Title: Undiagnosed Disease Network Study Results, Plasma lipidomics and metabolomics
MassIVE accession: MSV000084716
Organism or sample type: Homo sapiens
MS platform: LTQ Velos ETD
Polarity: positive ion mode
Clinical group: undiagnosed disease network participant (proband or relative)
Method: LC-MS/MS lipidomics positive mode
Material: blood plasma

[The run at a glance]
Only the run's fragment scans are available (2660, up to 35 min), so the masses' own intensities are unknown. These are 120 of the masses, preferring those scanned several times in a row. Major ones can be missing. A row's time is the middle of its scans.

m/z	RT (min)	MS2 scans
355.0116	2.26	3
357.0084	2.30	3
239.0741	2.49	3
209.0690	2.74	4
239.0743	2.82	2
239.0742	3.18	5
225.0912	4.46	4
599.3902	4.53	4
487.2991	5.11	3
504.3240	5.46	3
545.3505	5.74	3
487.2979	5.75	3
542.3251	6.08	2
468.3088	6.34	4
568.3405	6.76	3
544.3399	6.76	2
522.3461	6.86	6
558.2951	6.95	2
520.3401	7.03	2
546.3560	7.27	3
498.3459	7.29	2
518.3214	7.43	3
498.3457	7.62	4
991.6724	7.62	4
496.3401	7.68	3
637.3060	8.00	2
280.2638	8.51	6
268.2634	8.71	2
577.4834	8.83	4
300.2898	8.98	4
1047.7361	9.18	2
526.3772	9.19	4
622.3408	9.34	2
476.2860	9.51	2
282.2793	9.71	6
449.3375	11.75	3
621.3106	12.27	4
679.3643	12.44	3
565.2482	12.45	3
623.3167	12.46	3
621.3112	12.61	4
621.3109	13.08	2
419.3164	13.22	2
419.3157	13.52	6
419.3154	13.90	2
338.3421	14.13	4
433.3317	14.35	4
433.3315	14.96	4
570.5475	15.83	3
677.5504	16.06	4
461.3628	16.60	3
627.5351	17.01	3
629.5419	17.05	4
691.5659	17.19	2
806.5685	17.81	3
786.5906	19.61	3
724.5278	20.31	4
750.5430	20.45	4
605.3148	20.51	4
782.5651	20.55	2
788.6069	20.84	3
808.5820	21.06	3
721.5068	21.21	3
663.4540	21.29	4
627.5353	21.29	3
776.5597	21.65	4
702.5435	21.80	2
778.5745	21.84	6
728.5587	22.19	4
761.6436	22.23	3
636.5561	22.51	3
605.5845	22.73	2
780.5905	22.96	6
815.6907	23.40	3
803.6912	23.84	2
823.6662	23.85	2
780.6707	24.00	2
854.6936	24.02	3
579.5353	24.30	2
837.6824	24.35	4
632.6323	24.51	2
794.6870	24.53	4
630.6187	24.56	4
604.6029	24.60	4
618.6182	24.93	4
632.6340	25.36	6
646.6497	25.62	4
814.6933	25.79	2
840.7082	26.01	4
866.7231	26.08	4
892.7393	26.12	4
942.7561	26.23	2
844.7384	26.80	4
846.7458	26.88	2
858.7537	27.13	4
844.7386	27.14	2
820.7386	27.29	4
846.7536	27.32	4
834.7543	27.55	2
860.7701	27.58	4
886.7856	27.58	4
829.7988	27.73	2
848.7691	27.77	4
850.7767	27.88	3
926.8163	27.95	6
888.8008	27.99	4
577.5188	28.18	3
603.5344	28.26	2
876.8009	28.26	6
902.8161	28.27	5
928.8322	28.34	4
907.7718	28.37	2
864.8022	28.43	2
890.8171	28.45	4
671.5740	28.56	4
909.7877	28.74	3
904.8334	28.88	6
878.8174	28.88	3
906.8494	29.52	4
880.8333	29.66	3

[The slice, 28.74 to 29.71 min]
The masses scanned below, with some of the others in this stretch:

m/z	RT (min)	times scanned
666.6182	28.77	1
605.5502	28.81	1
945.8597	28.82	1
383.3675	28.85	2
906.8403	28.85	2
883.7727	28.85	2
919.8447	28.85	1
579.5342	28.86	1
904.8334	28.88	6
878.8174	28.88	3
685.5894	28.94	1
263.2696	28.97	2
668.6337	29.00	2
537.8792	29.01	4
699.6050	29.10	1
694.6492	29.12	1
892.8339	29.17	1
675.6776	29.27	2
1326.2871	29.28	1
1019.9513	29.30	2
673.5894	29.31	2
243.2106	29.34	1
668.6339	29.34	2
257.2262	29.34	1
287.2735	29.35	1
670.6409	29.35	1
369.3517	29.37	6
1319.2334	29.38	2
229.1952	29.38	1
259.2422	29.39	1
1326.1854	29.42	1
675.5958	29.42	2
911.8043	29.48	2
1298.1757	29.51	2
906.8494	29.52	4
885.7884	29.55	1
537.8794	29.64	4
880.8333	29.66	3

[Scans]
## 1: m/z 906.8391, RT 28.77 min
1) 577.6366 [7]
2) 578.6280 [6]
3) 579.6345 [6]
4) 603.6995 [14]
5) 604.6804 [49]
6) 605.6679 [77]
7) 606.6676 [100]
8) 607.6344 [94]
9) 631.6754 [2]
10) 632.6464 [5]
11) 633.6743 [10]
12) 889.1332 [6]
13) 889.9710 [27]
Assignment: Ion formula probably C57H110NO6+. What was isolated is the M+2 isotope of that ion.

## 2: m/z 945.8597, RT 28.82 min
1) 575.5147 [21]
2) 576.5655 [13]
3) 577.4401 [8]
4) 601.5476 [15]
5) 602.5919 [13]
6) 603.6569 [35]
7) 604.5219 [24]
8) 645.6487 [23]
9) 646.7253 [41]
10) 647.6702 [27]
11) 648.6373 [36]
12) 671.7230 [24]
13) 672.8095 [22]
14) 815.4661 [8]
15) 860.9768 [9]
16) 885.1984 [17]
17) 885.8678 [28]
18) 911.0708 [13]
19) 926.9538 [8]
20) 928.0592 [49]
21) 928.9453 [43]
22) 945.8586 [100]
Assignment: Ion formula probably C59H113N2O6+. Another ion of the same compound would help confirm this.

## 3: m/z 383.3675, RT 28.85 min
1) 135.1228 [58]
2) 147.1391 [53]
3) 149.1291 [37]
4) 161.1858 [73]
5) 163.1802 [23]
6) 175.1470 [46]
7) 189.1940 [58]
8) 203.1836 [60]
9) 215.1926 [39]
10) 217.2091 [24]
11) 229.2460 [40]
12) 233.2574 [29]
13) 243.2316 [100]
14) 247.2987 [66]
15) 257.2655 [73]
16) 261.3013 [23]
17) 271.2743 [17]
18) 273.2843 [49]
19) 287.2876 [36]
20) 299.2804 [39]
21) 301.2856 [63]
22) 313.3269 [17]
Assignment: Composition C28H47+; not identified further. This scan alone may not settle the call. Some main peaks are unassigned, so the spectrum may be mixed.

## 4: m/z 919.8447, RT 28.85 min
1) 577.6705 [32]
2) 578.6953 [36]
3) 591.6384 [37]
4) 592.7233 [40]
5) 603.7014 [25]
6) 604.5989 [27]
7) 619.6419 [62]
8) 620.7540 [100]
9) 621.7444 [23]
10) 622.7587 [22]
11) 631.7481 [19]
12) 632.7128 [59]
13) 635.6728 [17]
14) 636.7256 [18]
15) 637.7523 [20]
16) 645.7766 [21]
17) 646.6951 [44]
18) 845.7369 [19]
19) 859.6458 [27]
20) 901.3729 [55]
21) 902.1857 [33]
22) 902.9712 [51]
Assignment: Ion formula probably C57H111N2O6+. Another ion of the same compound would help confirm this.

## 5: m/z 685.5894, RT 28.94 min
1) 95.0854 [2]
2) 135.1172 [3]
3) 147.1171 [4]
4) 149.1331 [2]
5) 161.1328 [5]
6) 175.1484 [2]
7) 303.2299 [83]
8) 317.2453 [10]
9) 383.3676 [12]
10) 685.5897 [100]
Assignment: Tentatively SE 28:1/18:2, CCCCCC=CCC=CCCCCCCCC(=O)OC1CCC2(C)C(=CCC3C2CCC2(C)C(C(C)CCC(C)C(C)C)CCC32)C1 or a related isomer (C46H78O2, [M+Na]+). Class: Steroids and steroid derivatives.
Fragment ions:
  147.1171: C11H15+
  161.1328: C12H17+
  303.2299: C18H32NaO2+
  317.2453: C19H34NaO2+
  383.3676: C28H47+
  685.5897: C46H78NaO2+ precursor

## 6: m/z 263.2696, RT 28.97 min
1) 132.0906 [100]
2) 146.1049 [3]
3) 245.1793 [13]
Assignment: Ion formula probably C14H35N2O2+. This scan alone may not settle the call.

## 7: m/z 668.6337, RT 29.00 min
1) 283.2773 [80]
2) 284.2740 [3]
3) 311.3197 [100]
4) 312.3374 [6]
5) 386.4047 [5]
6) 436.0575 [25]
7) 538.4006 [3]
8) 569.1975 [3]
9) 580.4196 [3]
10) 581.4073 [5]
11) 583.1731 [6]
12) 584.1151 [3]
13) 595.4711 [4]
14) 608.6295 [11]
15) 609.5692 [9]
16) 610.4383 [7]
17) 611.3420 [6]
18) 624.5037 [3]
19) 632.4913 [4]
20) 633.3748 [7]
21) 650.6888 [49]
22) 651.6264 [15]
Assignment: Ion formula probably C45H82NO2+.

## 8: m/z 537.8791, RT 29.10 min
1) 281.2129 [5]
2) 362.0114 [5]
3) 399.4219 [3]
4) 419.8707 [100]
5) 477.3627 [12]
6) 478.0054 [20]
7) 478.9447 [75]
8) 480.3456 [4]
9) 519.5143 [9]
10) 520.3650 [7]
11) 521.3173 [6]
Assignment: Likely inorganic or metal-containing ion. This scan alone may not settle the call.

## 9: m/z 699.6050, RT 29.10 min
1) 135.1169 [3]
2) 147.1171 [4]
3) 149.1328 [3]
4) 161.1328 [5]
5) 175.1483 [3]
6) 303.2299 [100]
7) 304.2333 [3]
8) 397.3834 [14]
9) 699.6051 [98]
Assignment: Likely SE 29:1/18:2, CCCCCC=CCC=CCCCCCCCC(=O)OC1CCC2(C)C(=CCC3C2CCC2(C)C(C(C)CCC(CC)C(C)C)CCC32)C1 or a close isomer (C47H80O2, [M+Na]+). Class: Steroids and steroid derivatives.
Fragment ions:
  161.1328: C12H17+
  303.2299: C18H32NaO2+
  397.3834: C29H49+
  699.6051: C47H80NaO2+ precursor

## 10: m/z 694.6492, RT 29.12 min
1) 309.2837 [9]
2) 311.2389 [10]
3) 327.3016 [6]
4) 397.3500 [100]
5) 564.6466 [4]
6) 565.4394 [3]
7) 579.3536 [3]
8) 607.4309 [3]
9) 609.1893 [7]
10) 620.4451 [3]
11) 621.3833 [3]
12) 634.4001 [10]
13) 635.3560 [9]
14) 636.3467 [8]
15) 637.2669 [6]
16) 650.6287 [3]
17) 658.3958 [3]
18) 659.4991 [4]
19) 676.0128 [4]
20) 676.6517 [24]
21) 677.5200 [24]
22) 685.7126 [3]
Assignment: Appears at about the same time as scan 9, and the two masses fit one molecule, C47H80O2, as [M+Na]+ there and [M+NH4]+ here. The ion is then C47H84NO2+.

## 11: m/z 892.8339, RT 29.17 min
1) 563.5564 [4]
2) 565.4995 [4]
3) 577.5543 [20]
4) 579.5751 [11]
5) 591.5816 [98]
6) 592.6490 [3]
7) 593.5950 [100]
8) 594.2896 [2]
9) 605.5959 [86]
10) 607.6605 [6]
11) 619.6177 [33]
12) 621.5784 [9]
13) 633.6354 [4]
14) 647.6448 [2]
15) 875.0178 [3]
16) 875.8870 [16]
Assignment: Ion formula probably C56H110NO6+. This scan alone may not settle the call.

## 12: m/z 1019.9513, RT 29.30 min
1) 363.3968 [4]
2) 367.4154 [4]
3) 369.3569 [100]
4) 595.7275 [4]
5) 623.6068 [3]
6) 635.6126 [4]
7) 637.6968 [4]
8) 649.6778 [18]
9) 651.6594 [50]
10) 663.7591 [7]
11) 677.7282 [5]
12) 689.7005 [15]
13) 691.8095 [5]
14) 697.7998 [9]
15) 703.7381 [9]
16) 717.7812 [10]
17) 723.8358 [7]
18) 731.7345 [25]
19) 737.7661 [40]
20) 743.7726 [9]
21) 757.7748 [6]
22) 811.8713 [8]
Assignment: Ion formula probably C72H123O2+. This scan alone may not settle the call. Some main peaks are unassigned, so the spectrum may be mixed.

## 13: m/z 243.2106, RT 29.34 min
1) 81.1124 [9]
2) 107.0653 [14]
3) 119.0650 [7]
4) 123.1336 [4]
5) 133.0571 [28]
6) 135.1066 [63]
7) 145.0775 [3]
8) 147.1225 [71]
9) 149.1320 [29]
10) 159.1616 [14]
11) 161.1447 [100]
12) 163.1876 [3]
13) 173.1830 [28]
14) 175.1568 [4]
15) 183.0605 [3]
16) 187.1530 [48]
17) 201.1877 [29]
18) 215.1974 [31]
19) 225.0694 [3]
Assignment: Composition C18H27+; not identified further. This scan alone may not settle the call. Some main peaks are unassigned, so the spectrum may be mixed.

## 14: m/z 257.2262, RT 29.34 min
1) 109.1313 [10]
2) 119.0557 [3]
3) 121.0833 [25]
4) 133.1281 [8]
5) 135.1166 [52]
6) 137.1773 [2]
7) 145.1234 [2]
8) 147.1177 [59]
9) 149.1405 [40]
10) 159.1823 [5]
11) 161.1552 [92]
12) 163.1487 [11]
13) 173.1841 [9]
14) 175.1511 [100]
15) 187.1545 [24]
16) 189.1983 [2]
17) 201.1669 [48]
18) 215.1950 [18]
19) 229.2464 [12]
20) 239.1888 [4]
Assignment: Composition C19H29+; not identified further. This scan alone may not settle the call.

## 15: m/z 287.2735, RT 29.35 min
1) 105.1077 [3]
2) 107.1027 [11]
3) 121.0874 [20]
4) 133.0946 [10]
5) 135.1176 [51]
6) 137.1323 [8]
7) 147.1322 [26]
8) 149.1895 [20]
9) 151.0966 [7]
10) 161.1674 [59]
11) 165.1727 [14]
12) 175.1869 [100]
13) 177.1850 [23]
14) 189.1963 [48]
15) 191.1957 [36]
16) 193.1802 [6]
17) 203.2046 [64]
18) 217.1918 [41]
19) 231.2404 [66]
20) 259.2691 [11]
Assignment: Composition C21H35+; not identified further. This scan alone may not settle the call. Some main peaks are unassigned, so the spectrum may be mixed.

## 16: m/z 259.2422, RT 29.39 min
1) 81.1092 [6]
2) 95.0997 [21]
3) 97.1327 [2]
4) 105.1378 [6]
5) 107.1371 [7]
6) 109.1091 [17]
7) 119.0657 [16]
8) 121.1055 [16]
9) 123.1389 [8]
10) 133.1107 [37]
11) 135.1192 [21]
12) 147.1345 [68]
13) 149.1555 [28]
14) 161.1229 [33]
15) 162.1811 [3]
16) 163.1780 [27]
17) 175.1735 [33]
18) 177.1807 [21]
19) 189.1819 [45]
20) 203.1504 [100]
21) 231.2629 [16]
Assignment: Composition C19H31+; not identified further. This scan alone may not settle the call. Some main peaks are unassigned, so the spectrum may be mixed.

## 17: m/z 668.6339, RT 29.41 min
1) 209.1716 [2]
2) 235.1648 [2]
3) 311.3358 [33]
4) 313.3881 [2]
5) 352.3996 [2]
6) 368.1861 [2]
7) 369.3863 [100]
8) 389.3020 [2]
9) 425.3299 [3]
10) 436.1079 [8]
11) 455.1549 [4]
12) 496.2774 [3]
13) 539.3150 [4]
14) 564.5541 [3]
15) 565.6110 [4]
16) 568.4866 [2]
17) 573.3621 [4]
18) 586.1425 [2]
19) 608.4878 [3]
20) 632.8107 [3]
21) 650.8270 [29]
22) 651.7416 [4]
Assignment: Ion formula probably C45H82NO2+. This scan alone may not settle the call. Some main peaks are unassigned, so the spectrum may be mixed.

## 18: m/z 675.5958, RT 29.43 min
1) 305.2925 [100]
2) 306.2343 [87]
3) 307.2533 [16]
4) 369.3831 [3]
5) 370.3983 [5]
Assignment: Composition C45H78NaO2+; not identified further. What was isolated is the M+2 isotope of that ion.

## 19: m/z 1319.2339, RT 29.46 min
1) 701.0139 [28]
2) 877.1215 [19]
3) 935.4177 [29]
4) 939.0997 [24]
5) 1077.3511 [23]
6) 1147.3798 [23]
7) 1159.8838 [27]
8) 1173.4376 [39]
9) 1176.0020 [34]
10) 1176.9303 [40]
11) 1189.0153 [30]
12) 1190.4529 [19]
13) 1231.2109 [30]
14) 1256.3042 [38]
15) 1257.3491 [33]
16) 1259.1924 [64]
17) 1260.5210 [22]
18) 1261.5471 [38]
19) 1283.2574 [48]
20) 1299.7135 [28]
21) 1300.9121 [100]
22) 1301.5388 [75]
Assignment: Ion formula probably C90H160NO4+. Another ion of the same compound would help confirm this.

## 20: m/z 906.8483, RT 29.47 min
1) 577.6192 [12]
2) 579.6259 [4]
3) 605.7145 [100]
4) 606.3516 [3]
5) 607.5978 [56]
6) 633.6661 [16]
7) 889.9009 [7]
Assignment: Ion formula probably C57H112NO6+. This scan alone may not settle the call.

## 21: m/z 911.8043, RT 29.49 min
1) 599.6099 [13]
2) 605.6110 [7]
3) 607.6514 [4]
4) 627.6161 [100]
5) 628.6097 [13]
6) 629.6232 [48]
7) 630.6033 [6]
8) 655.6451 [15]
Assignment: Composition C57H108NaO6+; not identified further. This scan alone may not settle the call.

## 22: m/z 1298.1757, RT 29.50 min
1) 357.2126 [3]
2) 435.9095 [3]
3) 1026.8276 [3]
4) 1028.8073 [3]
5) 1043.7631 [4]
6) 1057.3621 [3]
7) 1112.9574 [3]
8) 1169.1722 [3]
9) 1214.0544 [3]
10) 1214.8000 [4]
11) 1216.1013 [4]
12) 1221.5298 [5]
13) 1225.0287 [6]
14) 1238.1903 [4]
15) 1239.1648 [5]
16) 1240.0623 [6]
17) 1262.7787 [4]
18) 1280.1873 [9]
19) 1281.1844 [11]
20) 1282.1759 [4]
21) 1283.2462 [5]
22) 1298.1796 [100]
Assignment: Ion formula probably C90H153O4+. Another ion of the same compound would help confirm this.

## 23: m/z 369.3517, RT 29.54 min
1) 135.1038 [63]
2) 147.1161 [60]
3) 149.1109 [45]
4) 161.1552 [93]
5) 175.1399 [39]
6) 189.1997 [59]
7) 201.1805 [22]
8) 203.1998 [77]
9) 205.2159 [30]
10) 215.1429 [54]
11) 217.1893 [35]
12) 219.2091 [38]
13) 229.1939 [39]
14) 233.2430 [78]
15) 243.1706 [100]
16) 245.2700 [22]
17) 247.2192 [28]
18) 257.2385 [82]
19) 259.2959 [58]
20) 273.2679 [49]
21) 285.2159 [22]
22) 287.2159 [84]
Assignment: Ion formula probably C27H45+. This scan alone may not settle the call. Some main peaks are unassigned, so the spectrum may be mixed.

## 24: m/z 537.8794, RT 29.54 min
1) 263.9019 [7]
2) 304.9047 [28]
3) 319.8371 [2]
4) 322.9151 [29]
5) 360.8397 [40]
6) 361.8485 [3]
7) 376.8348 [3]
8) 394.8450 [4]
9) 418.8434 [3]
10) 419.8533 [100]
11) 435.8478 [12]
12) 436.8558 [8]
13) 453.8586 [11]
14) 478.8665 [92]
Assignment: Likely inorganic or metal-containing ion.

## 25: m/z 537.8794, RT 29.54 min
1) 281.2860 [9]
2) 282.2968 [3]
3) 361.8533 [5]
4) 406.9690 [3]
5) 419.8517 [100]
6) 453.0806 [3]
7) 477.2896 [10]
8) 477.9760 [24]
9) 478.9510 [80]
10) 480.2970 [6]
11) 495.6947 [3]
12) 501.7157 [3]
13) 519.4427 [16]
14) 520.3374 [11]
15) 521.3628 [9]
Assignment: Likely inorganic or metal-containing ion. This scan alone may not settle the call.

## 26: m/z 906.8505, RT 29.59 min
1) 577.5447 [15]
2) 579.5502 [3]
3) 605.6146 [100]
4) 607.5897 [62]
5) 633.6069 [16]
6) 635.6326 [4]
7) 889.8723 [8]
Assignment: Ion formula probably C57H112NO6+. This scan alone may not settle the call.

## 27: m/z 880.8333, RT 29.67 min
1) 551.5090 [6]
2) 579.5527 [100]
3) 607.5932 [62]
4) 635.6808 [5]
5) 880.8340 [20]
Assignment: Ion formula probably C55H110NO6+. This scan alone may not settle the call.

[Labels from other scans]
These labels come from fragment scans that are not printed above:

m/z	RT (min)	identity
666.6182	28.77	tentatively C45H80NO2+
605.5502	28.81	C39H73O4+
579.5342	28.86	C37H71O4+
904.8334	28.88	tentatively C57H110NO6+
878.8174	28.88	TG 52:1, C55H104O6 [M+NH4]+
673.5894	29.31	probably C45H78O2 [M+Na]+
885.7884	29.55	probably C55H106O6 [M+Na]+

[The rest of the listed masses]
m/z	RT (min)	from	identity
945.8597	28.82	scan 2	tentatively C59H113N2O6+
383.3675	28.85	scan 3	probably C28H47+ (the spectrum may be mixed)
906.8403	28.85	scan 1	perhaps an isotope peak of C57H110NO6+
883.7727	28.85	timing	probably [M+Na]+ of the molecule that gives 878.8174 (TG 52:1)
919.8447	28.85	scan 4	tentatively C57H111N2O6+
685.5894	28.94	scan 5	tentatively SE 28:1/18:2 or an isomer, C46H78O2 [M+Na]+
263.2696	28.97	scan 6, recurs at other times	tentatively C14H35N2O2+ (perhaps background, or a peak's tail)
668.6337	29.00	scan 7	tentatively C45H82NO2+
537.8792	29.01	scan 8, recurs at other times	probably an inorganic or metal-containing ion (perhaps background, or a peak's tail)
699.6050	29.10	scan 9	likely SE 29:1/18:2 or an isomer, C47H80O2 [M+Na]+
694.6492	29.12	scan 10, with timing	probably [M+NH4]+ of the molecule that gives 699.6050 (likely SE 29:1/18:2 or an isomer)
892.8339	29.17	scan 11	tentatively C56H110NO6+
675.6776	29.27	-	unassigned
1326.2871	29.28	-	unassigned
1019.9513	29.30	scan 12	tentatively C72H123O2+ (the spectrum may be mixed)
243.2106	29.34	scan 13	probably C18H27+ (the spectrum may be mixed)
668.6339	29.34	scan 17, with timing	probably [M+NH4]+ of the molecule that gives 673.5894 (C45H78O2)
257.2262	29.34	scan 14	probably C19H29+
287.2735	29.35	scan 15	probably C21H35+ (the spectrum may be mixed)
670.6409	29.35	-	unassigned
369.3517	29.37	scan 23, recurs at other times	tentatively C27H45+ (the spectrum may be mixed) (perhaps background, or a peak's tail)
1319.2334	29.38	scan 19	tentatively C90H160NO4+
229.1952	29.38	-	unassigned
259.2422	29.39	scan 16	probably C19H31+ (the spectrum may be mixed)
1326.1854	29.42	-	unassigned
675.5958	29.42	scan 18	perhaps an isotope peak of C45H78NaO2+
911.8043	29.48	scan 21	probably C57H108NaO6+
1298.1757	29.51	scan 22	tentatively C90H153O4+
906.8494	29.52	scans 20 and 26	tentatively C57H112NO6+
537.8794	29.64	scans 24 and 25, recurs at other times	probably an inorganic or metal-containing ion (perhaps background, or a peak's tail)
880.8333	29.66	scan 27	tentatively C55H110NO6+

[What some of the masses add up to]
- At 28.88 min, 2 masses probably come from one molecule, TG 52:1 (C55H104O6): 878.8174 [M+NH4]+ and 883.7727 [M+Na]+.
- At 29.10 min, 2 masses probably come from one molecule, likely SE 29:1/18:2 or an isomer (C47H80O2): 699.6050 [M+Na]+ and 694.6492 [M+NH4]+.
- At 29.31 min, 2 masses probably come from one molecule, C45H78O2: 673.5894 [M+Na]+ and 668.6339 [M+NH4]+.